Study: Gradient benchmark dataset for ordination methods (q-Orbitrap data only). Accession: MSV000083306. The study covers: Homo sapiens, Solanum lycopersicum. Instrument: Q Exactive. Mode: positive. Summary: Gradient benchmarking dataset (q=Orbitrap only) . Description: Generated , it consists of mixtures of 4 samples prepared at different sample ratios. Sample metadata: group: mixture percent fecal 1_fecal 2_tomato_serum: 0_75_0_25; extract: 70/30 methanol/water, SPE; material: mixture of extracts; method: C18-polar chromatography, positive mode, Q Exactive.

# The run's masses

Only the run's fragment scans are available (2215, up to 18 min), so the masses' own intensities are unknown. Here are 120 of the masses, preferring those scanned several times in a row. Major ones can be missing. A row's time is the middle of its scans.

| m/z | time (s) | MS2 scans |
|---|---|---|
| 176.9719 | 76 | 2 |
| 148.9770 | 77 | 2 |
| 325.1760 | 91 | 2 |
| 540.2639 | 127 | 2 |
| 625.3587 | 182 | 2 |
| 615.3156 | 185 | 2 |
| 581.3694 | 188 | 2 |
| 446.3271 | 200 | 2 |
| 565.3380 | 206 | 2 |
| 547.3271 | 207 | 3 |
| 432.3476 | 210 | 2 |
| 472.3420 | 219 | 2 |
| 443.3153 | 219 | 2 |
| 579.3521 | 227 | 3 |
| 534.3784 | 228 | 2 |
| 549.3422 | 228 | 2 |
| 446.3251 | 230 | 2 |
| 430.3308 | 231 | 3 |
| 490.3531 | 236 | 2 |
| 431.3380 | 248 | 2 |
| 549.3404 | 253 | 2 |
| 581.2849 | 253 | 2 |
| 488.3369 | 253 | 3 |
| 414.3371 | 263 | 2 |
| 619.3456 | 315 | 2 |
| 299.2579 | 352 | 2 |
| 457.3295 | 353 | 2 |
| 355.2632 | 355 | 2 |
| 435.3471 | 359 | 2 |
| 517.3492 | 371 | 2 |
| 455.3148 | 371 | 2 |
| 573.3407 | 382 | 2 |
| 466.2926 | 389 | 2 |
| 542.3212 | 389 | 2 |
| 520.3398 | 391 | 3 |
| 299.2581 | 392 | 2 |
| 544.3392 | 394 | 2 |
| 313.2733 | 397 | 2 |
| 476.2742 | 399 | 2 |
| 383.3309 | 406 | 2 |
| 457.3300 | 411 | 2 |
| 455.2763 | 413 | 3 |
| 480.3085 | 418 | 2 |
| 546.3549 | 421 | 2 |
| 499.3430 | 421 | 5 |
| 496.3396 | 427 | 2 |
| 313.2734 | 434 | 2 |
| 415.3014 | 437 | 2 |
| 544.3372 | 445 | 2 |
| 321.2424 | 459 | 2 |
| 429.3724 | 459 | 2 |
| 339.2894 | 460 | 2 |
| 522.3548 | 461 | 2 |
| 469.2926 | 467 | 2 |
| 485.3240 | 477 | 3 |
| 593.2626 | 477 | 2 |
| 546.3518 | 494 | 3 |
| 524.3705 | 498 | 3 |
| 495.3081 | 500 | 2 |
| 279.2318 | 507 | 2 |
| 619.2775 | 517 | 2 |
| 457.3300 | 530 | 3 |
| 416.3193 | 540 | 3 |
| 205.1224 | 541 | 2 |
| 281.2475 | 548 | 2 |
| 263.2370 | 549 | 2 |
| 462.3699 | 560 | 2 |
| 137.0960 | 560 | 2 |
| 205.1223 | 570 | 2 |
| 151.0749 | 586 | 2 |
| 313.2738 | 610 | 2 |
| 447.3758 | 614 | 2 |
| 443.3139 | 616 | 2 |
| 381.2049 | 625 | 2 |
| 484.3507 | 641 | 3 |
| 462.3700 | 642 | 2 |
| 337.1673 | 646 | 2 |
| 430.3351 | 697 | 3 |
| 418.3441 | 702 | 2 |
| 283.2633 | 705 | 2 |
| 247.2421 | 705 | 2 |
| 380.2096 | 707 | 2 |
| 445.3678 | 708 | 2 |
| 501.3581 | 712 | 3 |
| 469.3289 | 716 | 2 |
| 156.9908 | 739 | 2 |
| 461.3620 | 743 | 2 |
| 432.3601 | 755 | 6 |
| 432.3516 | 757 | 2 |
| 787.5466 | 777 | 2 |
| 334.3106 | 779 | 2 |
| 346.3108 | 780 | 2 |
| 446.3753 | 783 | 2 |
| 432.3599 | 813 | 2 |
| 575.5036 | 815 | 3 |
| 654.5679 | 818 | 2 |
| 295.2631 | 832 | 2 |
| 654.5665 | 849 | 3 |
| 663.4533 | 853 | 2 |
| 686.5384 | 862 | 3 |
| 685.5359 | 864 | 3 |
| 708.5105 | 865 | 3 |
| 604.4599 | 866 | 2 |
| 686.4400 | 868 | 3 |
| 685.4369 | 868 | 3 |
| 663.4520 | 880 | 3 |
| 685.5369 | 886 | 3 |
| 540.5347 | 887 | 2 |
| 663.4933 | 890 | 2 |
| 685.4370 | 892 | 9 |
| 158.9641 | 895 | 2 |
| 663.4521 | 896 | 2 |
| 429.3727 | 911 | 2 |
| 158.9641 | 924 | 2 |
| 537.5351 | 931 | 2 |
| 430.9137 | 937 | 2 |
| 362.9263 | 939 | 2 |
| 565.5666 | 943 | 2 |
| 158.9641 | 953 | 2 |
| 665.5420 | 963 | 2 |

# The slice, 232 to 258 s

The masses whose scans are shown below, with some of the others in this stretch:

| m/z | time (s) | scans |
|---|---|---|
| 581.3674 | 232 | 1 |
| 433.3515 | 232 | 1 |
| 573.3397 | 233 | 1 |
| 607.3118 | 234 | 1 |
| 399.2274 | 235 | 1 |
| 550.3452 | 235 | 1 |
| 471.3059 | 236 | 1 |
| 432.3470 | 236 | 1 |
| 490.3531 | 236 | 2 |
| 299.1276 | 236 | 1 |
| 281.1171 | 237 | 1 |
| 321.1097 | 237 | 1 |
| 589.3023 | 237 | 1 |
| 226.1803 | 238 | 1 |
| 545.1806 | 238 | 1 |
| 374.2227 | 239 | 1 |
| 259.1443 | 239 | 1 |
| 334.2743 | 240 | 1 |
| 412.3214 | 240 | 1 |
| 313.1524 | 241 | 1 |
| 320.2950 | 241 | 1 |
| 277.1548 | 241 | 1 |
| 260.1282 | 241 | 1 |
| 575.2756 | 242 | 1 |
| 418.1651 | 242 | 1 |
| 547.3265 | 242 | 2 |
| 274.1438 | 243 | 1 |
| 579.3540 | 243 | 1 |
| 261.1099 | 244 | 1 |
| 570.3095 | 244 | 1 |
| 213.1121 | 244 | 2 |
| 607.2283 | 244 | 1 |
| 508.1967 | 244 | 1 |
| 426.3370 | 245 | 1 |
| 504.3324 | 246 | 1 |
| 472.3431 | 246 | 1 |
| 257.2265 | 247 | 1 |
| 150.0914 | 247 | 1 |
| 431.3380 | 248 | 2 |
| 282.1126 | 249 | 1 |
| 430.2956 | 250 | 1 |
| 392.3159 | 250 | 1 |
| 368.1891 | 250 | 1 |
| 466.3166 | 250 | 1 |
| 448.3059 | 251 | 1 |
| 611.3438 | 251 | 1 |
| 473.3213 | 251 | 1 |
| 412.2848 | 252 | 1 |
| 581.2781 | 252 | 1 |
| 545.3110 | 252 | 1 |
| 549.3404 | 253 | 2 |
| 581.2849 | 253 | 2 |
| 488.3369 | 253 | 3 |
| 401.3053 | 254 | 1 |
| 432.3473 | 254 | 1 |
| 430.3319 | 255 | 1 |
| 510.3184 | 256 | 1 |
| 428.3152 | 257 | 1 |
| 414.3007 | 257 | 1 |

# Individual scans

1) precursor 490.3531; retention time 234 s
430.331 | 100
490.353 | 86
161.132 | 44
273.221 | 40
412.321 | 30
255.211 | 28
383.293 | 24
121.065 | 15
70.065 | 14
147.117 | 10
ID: The ion is C29H48NO5+. Class: Steroids and steroid derivatives.
Peak assignments: 70.065: C4H8N+; 121.065: C8H9O+; 147.117: C11H15+; 161.132: C12H17+; 255.211: C19H27+; 273.221: C19H29O+; 383.293: C26H39O2+; 412.321: C27H42NO2+; 430.331: C27H44NO3+; 490.353: C29H48NO5+ (precursor)

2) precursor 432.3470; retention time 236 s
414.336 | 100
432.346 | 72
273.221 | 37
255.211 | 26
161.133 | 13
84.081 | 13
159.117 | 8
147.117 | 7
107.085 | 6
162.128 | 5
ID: Likely formula C27H45NO3 ([M+H]+, ion C27H46NO3+). Class: Steroids and steroid derivatives.
Possible structures for C27H45NO3 [M+H]+ (probability): CC1CNC2(OC3CC4C5CCC6CC(O)CCC6(C)C5CCC4(C)C3C2C)C(O)C1: 10%; other: 90%
Peak assignments: 84.081: C5H10N+; 107.085: C8H11+; 147.117: C11H15+; 159.117: C12H15+; 161.133: C12H17+; 162.128: C11H16N+; 255.211: C19H27+; 273.221: C19H29O+; 414.336: C27H44NO2+; 432.346: C27H46NO3+ (precursor)

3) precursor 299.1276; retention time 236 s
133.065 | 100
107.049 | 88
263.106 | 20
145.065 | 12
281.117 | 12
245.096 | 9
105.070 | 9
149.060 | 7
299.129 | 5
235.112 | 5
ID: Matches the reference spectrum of Enterolactone. Formula C18H18O4, ion [M+H]+, structure O=C1OCC(Cc2cccc(O)c2)C1Cc1cccc(O)c1. No standard was run, so an isomer is possible. Compound class: Furanoid lignans.
Peak assignments: 105.070: C8H9+; 107.049: C7H7O+ (piece *Cc1cccc(O)c1); 133.065: C9H9O+; 145.065: C10H9O+; 149.060: C9H9O2+; 235.112: C17H15O+; 245.096: C18H13O+; 263.106: C18H15O2+; 281.117: C18H17O3+; 299.129: C18H19O4+ (precursor)

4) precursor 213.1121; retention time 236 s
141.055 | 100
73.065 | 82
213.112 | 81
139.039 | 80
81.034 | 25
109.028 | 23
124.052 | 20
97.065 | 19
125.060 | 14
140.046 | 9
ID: The ion is C11H17O4+.
Peak assignments: 73.065: C4H9O+; 81.034: C5H5O+; 97.065: C6H9O+; 109.028: C6H5O2+; 124.052: C7H8O2+•; 125.060: C7H9O2+; 139.039: C7H7O3+; 141.055: C7H9O3+; 213.112: C11H17O4+ (precursor)

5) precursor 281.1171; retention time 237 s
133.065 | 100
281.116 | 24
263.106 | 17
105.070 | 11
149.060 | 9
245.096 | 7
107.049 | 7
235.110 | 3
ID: Appears at about the same time as scan 3, and the two masses fit one molecule, C18H18O4, as [M+H]+ there and [M+H-H2O]+ here. So this ion is probably C18H17O3+.
Peak assignments: 105.070: C8H9+; 107.049: C7H7O+; 133.065: C9H9O+; 149.060: C9H9O2+; 245.096: C18H13O+; 263.106: C18H15O2+; 281.116: C18H17O3+ (precursor)

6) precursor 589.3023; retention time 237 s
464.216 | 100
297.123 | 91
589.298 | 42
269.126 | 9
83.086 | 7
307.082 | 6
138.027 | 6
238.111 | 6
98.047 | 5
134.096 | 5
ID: Likely formula C33H40N4O6 ([M+H]+, ion C33H41N4O6+). Class: Tetrapyrroles and derivatives.
Peak assignments: 83.086: C6H11+; 134.096: C9H12N+; 297.123: C17H17N2O3+; 307.082: C16H11N4O3+; 464.216: C26H30N3O5+; 589.298: C33H41N4O6+ (precursor)

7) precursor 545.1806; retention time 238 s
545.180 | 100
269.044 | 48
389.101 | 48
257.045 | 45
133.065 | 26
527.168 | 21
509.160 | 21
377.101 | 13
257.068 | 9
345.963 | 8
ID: Precursor loses 2 H2O to 509.160. Ranked ion formulas (unconfirmed): C23H33N2O11S+, score 0.38. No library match.

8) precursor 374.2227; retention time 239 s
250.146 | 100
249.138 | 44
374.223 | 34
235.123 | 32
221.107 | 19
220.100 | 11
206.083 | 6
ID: Best formula C24H27N3O as [M+H]+; not identified further.
Peak assignments: 220.100: C15H12N2+•; 221.107: C15H13N2+; 235.123: C16H15N2+; 249.138: C17H17N2+; 250.146: C17H18N2+•; 374.223: C24H28N3O+ (precursor)

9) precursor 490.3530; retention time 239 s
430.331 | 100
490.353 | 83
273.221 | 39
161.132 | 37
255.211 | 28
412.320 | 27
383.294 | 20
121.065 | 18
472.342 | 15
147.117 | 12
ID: The ion is C29H48NO5+. Class: Steroids and steroid derivatives.
Peak assignments: 121.065: C8H9O+; 147.117: C11H15+; 161.132: C12H17+; 255.211: C19H27+; 273.221: C19H29O+; 383.294: C26H39O2+; 412.320: C27H42NO2+; 430.331: C27H44NO3+; 472.342: C29H46NO4+; 490.353: C29H48NO5+ (precursor)

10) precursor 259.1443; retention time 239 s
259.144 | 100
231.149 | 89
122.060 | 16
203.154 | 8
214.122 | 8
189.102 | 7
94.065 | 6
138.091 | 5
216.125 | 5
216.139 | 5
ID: The ion is C15H19N2O2+.
Peak assignments: 94.065: C6H8N+; 122.060: C7H8NO+; 138.091: C8H12NO+; 189.102: C11H13N2O+; 203.154: C13H19N2+; 214.122: C14H16NO+; 231.149: C14H19N2O+; 259.144: C15H19N2O2+ (precursor)

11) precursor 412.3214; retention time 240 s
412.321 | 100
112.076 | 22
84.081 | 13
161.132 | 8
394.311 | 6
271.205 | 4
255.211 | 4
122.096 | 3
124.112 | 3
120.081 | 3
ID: The ion is C27H42NO2+.
Peak assignments: 84.081: C5H10N+; 112.076: C6H10NO+; 120.081: C8H10N+; 122.096: C8H12N+; 124.112: C8H14N+; 161.132: C12H17+; 255.211: C19H27+; 271.205: C19H27O+; 394.311: C27H40NO+; 412.321: C27H42NO2+ (precursor)

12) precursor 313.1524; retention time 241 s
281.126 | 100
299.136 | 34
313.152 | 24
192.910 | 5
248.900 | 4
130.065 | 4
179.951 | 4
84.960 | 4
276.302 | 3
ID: Best ion formula, uncertain: C16H22N2NaO3+.
Peak assignments: 281.126: C15H18N2NaO2+; 299.136: C15H20N2NaO3+; 313.152: C16H22N2NaO3+ (precursor)

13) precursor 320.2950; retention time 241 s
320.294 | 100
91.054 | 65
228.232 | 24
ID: The ion is C21H38NO+. Class: Benzene and substituted derivatives.
Possible structures for C21H38NO [M]+ (probability): benzyl-(2-hydroxydodecyl)-dimethylazanium, CCCCCCCCCCC(O)C[N+](C)(C)Cc1ccccc1: 18%; benzyl-(12-hydroxydodecyl)-dimethylazanium, C[N+](C)(CCCCCCCCCCCCO)Cc1ccccc1: 12%; benzyl-(11-hydroxydodecyl)-dimethylazanium, CC(O)CCCCCCCCCC[N+](C)(C)Cc1ccccc1: 5%; other: 65%
Peak assignments: 91.054: C7H7+; 228.232: C14H30NO+; 320.294: C21H38NO+ (precursor)

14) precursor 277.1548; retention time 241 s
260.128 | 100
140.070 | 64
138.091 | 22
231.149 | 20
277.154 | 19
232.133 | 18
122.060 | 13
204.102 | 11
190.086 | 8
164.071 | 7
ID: The ion is C15H21N2O3+.
Peak assignments: 122.060: C7H8NO+; 138.091: C8H12NO+; 140.070: C7H10NO2+; 164.071: C9H10NO2+; 190.086: C11H12NO2+; 204.102: C12H14NO2+; 231.149: C14H19N2O+; 232.133: C14H18NO2+; 260.128: C15H18NO3+; 277.154: C15H21N2O3+ (precursor)

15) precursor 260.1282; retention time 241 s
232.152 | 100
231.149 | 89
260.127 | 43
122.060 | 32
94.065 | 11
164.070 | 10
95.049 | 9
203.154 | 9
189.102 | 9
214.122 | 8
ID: The ion is C15H18NO3+. Another ion of the same compound would help confirm this.

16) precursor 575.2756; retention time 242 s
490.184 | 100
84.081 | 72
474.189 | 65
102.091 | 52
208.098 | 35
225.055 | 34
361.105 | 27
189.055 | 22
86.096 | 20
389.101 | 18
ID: Fragments with one fitting formula: 102.091 C5H12NO+, 86.096 C5H12N+, 84.081 C5H10N+. Possible markers: 86.096 (leucine or isoleucine immonium), 84.081 (lysine or pipecolate immonium). Formula: undetermined. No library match.

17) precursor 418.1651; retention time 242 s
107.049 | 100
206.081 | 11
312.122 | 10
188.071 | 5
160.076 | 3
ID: Formula only (level 4): ion C25H24NO5+; adduct uncertain.
Peak assignments: 107.049: C7H7O+; 188.071: C11H10NO2+; 206.081: C11H12NO3+; 312.122: C18H18NO4+

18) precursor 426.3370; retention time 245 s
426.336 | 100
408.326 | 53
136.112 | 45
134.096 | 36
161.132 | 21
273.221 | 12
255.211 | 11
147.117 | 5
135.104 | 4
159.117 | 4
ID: The ion is C28H44NO2+. Class: Steroids and steroid derivatives.
Peak assignments: 134.096: C9H12N+; 136.112: C9H14N+; 147.117: C11H15+; 159.117: C12H15+; 161.132: C12H17+; 255.211: C19H27+; 273.221: C19H29O+; 408.326: C28H42NO+; 426.336: C28H44NO2+ (precursor)

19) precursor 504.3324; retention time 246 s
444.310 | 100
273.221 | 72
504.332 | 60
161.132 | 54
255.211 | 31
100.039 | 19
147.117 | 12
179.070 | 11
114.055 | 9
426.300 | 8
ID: The ion is C29H46NO6+. Class: Steroids and steroid derivatives.
Peak assignments: 100.039: C4H6NO2+; 114.055: C5H8NO2+; 147.117: C11H15+; 161.132: C12H17+; 179.070: C10H11O3+; 255.211: C19H27+; 273.221: C19H29O+; 426.300: C27H40NO3+; 444.310: C27H42NO4+; 504.332: C29H46NO6+ (precursor)

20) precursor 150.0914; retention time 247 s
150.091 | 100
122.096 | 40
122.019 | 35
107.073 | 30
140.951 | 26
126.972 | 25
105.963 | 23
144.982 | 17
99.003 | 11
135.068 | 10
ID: Likely formula C9H11NO ([M+H]+, ion C9H12NO+).

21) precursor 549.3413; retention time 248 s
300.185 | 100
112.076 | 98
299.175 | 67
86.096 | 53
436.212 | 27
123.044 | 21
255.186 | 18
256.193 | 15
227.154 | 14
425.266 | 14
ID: Fragments with one fitting formula: 123.044 C7H7O2+, 112.076 C6H10NO+, 86.096 C5H12N+. Possible markers: 86.096 (leucine or isoleucine immonium). Formula: undetermined. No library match.

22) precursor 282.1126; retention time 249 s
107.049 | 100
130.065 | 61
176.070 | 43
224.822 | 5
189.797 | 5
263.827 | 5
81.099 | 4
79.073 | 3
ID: Likely formula C17H15NO3 ([M+H]+, ion C17H16NO3+).
Peak assignments: 107.049: C7H7O+; 130.065: C9H8N+; 176.070: C10H10NO2+

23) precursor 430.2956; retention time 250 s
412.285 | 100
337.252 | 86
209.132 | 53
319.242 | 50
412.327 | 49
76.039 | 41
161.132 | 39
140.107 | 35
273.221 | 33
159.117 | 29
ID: The ion is C26H40NO4+. Class: Steroids and steroid derivatives.
Peak assignments: 76.039: C2H6NO2+; 140.107: C8H14NO+; 159.117: C12H15+; 161.132: C12H17+; 209.132: C16H17+; 273.221: C19H29O+; 319.242: C24H31+; 337.252: C24H33O+; 412.285: C26H38NO3+

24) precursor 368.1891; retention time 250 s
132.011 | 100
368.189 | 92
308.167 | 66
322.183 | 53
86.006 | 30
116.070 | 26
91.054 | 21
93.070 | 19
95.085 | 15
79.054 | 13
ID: Likely formula C19H29NO4S ([M+H]+, ion C19H30NO4S+).
Peak assignments: 79.054: C6H7+; 86.006: C3H4NS+; 91.054: C7H7+; 93.070: C7H9+; 95.085: C7H11+; 116.070: C5H10NO2+; 132.011: C4H6NO2S+; 308.167: C17H26NO2S+; 322.183: C18H28NO2S+; 368.189: C19H30NO4S+ (precursor)

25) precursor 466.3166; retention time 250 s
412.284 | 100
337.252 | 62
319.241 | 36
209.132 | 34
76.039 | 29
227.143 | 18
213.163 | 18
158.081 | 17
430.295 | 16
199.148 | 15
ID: C26H43NO6, seen as [M+H]+. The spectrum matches glycocholic acid, CC(CCC(=O)NCC(=O)O)C1CCC2C3C(O)CC4CC(O)CCC4(C)C3CC(O)C12C (MSI level 2). Stereochemistry is not determined. Belongs to Lipids and lipid-like molecules / Steroids and steroid derivatives.
Peak assignments: 76.039: C2H6NO2+; 158.081: C7H12NO3+ (piece *C(C)CCC(=O)NCC(=O)O); 199.148: C15H19+; 209.132: C16H17+; 213.163: C16H21+; 227.143: C16H19O+; 319.241: C24H31+; 337.252: C24H33O+; 412.284: C26H38NO3+; 430.295: C26H40NO4+

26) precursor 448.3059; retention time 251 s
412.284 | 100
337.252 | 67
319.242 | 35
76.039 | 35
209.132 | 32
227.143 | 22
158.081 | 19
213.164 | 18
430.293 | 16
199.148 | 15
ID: Comes out with scan 25, and the two masses fit one molecule, C26H43NO6, as [M+H]+ there and [M+H-H2O]+ here. [M+H-H2O]+, C26H43NO6, CC(CCC(=O)NCC(=O)O)C1CCC2C3C(O)CC4CC(O)CCC4(C)C3CC(O)C12C, glycocholic acid [level 2]. (Lipids and lipid-like molecules / Steroids and steroid derivatives).
Peak assignments: 76.039: C2H6NO2+; 158.081: C7H12NO3+ (piece *C(C)CCC(=O)NCC(=O)O); 199.148: C15H19+; 209.132: C16H17+; 213.164: C16H21+; 227.143: C16H19O+; 319.242: C24H31+; 337.252: C24H33O+; 412.284: C26H38NO3+

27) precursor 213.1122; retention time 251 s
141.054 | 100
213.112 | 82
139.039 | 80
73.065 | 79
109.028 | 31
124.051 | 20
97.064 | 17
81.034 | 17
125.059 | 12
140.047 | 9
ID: The ion is C11H17O4+.
Peak assignments: 73.065: C4H9O+; 81.034: C5H5O+; 97.064: C6H9O+; 109.028: C6H5O2+; 124.051: C7H8O2+•; 125.059: C7H9O2+; 139.039: C7H7O3+; 141.054: C7H9O3+; 213.112: C11H17O4+ (precursor)

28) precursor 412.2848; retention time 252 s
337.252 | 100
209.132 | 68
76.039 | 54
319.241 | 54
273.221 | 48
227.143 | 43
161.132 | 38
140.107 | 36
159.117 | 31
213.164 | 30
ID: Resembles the [M+H-2H2O]+ spectrum of glycodeoxycholic acid (CC(CCC(=O)NCC(=O)O)C1CCC2C3CCC4CC(O)CCC4(C)C3CC(O)C12C, m/z 414.3003); the precursor differs by -H2. Ion formula C26H38NO3+. The link is tentative.
Peak assignments: 76.039: C2H6NO2+; 159.117: C12H15+; 161.132: C12H17+; 209.132: C16H17+; 213.164: C16H21+; 227.143: C16H19O+; 319.241: C24H31+; 337.252: C24H33O+

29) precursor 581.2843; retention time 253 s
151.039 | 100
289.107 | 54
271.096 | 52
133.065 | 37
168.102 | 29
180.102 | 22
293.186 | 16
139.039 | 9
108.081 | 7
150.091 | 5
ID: Fragments with one fitting formula: 168.102 C9H14NO2+, 139.039 C7H7O3+, 108.081 C7H10N+. Formula: undetermined. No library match.

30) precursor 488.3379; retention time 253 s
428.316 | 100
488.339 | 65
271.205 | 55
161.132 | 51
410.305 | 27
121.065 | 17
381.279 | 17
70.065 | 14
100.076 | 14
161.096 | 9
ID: The ion is C29H46NO5+. Class: Steroids and steroid derivatives.
Peak assignments: 70.065: C4H8N+; 100.076: C5H10NO+; 121.065: C8H9O+; 161.096: C11H13O+; 161.132: C12H17+; 271.205: C19H27O+; 381.279: C26H37O2+; 410.305: C27H40NO2+; 428.316: C27H42NO3+; 488.339: C29H46NO5+ (precursor)

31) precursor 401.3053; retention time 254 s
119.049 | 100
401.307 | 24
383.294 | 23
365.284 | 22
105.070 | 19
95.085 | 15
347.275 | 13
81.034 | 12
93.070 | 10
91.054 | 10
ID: The ion is C26H41O3+.
Peak assignments: 81.034: C5H5O+; 91.054: C7H7+; 93.070: C7H9+; 95.085: C7H11+; 105.070: C8H9+; 119.049: C8H7O+; 365.284: C26H37O+; 383.294: C26H39O2+; 401.307: C26H41O3+ (precursor)

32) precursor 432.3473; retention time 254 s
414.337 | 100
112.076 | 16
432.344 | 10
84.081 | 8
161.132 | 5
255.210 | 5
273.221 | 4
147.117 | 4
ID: [M+H]+ of C27H45NO3; a weak lead is CC1CNC2C(C)C3C(CC4C5CCC6CC(O)CCC6(C)C5CCC43C)OC2(O)C1 or something close to it. Class: Steroids and steroid derivatives.
Possible structures for C27H45NO3 [M+H]+ (probability): CC1CNC2C(C)C3C(CC4C5CCC6CC(O)CCC6(C)C5CCC43C)OC2(O)C1: 18%; CC1CNC2(CC1O)OC1CC3C4CCC5CC(O)CCC5(C)C4CCC3(C)C1C2C: 6%; Peimine, CC1CCC2N(C1)CC1C3CC4C(CC(O)C5CC(O)CCC54C)C3CCC1C2(C)O: 3%; other: 73%
Peak assignments: 84.081: C5H10N+; 112.076: C6H10NO+; 161.132: C12H17+; 255.210: C19H27+; 273.221: C19H29O+; 414.337: C27H44NO2+; 432.344: C27H46NO3+ (precursor)

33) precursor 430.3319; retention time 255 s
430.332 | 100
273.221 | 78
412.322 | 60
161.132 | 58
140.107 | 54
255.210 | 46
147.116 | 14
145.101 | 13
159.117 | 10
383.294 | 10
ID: The ion is C27H44NO3+. Class: Steroids and steroid derivatives.
Peak assignments: 140.107: C8H14NO+; 145.101: C11H13+; 147.116: C11H15+; 159.117: C12H15+; 161.132: C12H17+; 255.210: C19H27+; 273.221: C19H29O+; 383.294: C26H39O2+; 412.322: C27H42NO2+; 430.332: C27H44NO3+ (precursor)

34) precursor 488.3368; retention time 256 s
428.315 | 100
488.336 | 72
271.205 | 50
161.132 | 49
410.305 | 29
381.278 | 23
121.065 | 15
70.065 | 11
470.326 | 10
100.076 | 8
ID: The ion is C29H46NO5+. Class: Steroids and steroid derivatives.
Peak assignments: 70.065: C4H8N+; 100.076: C5H10NO+; 121.065: C8H9O+; 161.132: C12H17+; 271.205: C19H27O+; 381.278: C26H37O2+; 410.305: C27H40NO2+; 428.315: C27H42NO3+; 470.326: C29H44NO4+; 488.336: C29H46NO5+ (precursor)

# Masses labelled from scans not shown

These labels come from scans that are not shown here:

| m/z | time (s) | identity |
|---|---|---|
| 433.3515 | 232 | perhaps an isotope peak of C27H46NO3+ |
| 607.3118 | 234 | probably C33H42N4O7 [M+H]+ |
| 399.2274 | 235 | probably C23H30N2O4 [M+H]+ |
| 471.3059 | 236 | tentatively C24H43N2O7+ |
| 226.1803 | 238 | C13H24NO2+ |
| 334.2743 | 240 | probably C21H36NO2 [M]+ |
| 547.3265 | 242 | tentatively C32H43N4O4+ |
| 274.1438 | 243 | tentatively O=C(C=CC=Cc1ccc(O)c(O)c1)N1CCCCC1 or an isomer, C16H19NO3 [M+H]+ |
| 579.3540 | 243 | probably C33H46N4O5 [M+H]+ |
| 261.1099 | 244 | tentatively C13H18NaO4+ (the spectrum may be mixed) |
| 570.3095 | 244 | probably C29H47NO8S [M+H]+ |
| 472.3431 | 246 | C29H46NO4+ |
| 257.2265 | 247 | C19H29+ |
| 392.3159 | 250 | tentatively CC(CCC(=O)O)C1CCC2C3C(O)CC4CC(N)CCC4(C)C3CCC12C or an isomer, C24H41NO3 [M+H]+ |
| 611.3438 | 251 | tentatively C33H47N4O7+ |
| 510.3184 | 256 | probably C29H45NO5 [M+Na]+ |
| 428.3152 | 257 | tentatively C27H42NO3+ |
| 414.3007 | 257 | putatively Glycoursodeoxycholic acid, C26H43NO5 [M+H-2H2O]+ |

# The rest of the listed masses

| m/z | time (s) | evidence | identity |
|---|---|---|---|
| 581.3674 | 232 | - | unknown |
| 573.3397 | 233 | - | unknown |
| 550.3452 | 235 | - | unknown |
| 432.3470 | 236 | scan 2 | probably C27H45NO3 [M+H]+ |
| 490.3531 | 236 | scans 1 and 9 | C29H48NO5+ |
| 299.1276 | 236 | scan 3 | putatively Enterolactone, C18H18O4 [M+H]+ |
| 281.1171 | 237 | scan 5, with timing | probably [M+H-H2O]+ of the molecule that gives 299.1276 (putatively Enterolactone) |
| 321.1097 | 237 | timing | probably [M+Na]+ of the molecule that gives 299.1276 (putatively Enterolactone) |
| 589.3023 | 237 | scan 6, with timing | probably [M+H-H2O]+ of the molecule that gives 607.3118 (C33H42N4O7) |
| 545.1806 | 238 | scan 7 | unknown |
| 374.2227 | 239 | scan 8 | probably C24H27N3O [M+H]+ |
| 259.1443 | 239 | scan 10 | C15H19N2O2+ |
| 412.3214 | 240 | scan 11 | C27H42NO2+ |
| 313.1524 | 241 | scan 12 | tentatively C16H22N2NaO3+ |
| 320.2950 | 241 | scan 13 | C21H38NO+ |
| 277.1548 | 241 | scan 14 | C15H21N2O3+ |
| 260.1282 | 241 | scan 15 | probably C15H18NO3+ |
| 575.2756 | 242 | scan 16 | unknown |
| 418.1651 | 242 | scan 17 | C25H24NO5+ |
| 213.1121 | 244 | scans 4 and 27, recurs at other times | C11H17O4+ (perhaps background, or a peak's tail) |
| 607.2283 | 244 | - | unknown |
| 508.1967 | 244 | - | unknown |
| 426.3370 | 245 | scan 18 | C28H44NO2+ |
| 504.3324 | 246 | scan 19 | C29H46NO6+ |
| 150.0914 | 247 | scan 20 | probably C9H11NO [M+H]+ |
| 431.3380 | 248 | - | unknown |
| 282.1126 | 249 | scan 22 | probably C17H15NO3 [M+H]+ |
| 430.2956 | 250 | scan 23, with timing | probably [M+H-2H2O]+ of the molecule that gives 466.3166 (putatively glycocholic acid) |
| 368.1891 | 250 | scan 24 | probably C19H29NO4S [M+H]+ |
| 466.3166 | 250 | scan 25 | putatively glycocholic acid, C26H43NO6 [M+H]+ |
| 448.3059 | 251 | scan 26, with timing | probably [M+H-H2O]+ of the molecule that gives 466.3166 (putatively glycocholic acid) |
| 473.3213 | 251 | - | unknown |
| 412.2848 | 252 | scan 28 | C26H38NO3+ |
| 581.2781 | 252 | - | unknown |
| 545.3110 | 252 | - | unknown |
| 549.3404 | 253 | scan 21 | unknown |
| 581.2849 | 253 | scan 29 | unknown |
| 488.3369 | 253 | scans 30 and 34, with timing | probably [M+H]+ of the molecule that gives 510.3184 (C29H45NO5) |
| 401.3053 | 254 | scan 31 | C26H41O3+ |
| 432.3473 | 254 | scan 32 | tentatively CC1CNC2C(C)C3C(CC4C5CCC6CC(O)CCC6(C)C5CCC43C)OC2(O)C1 or an isomer, C27H45NO3 [M+H]+ |
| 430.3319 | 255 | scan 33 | C27H44NO3+ |

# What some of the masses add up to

- At 234 s, 2 masses probably come from one molecule, C33H42N4O7: 607.3118 [M+H]+ and 589.3023 [M+H-H2O]+.
- At 236 s, 3 masses probably come from one molecule, putatively Enterolactone (C18H18O4): 299.1276 [M+H]+, 321.1097 [M+Na]+ and 281.1171 [M+H-H2O]+.
- At 250 s, 3 masses probably come from one molecule, putatively glycocholic acid (C26H43NO6): 466.3166 [M+H]+, 448.3059 [M+H-H2O]+ and 430.2956 [M+H-2H2O]+.
- At 256 s, 2 masses probably come from one molecule, C29H45NO5: 510.3184 [M+Na]+ and 488.3369 [M+H]+.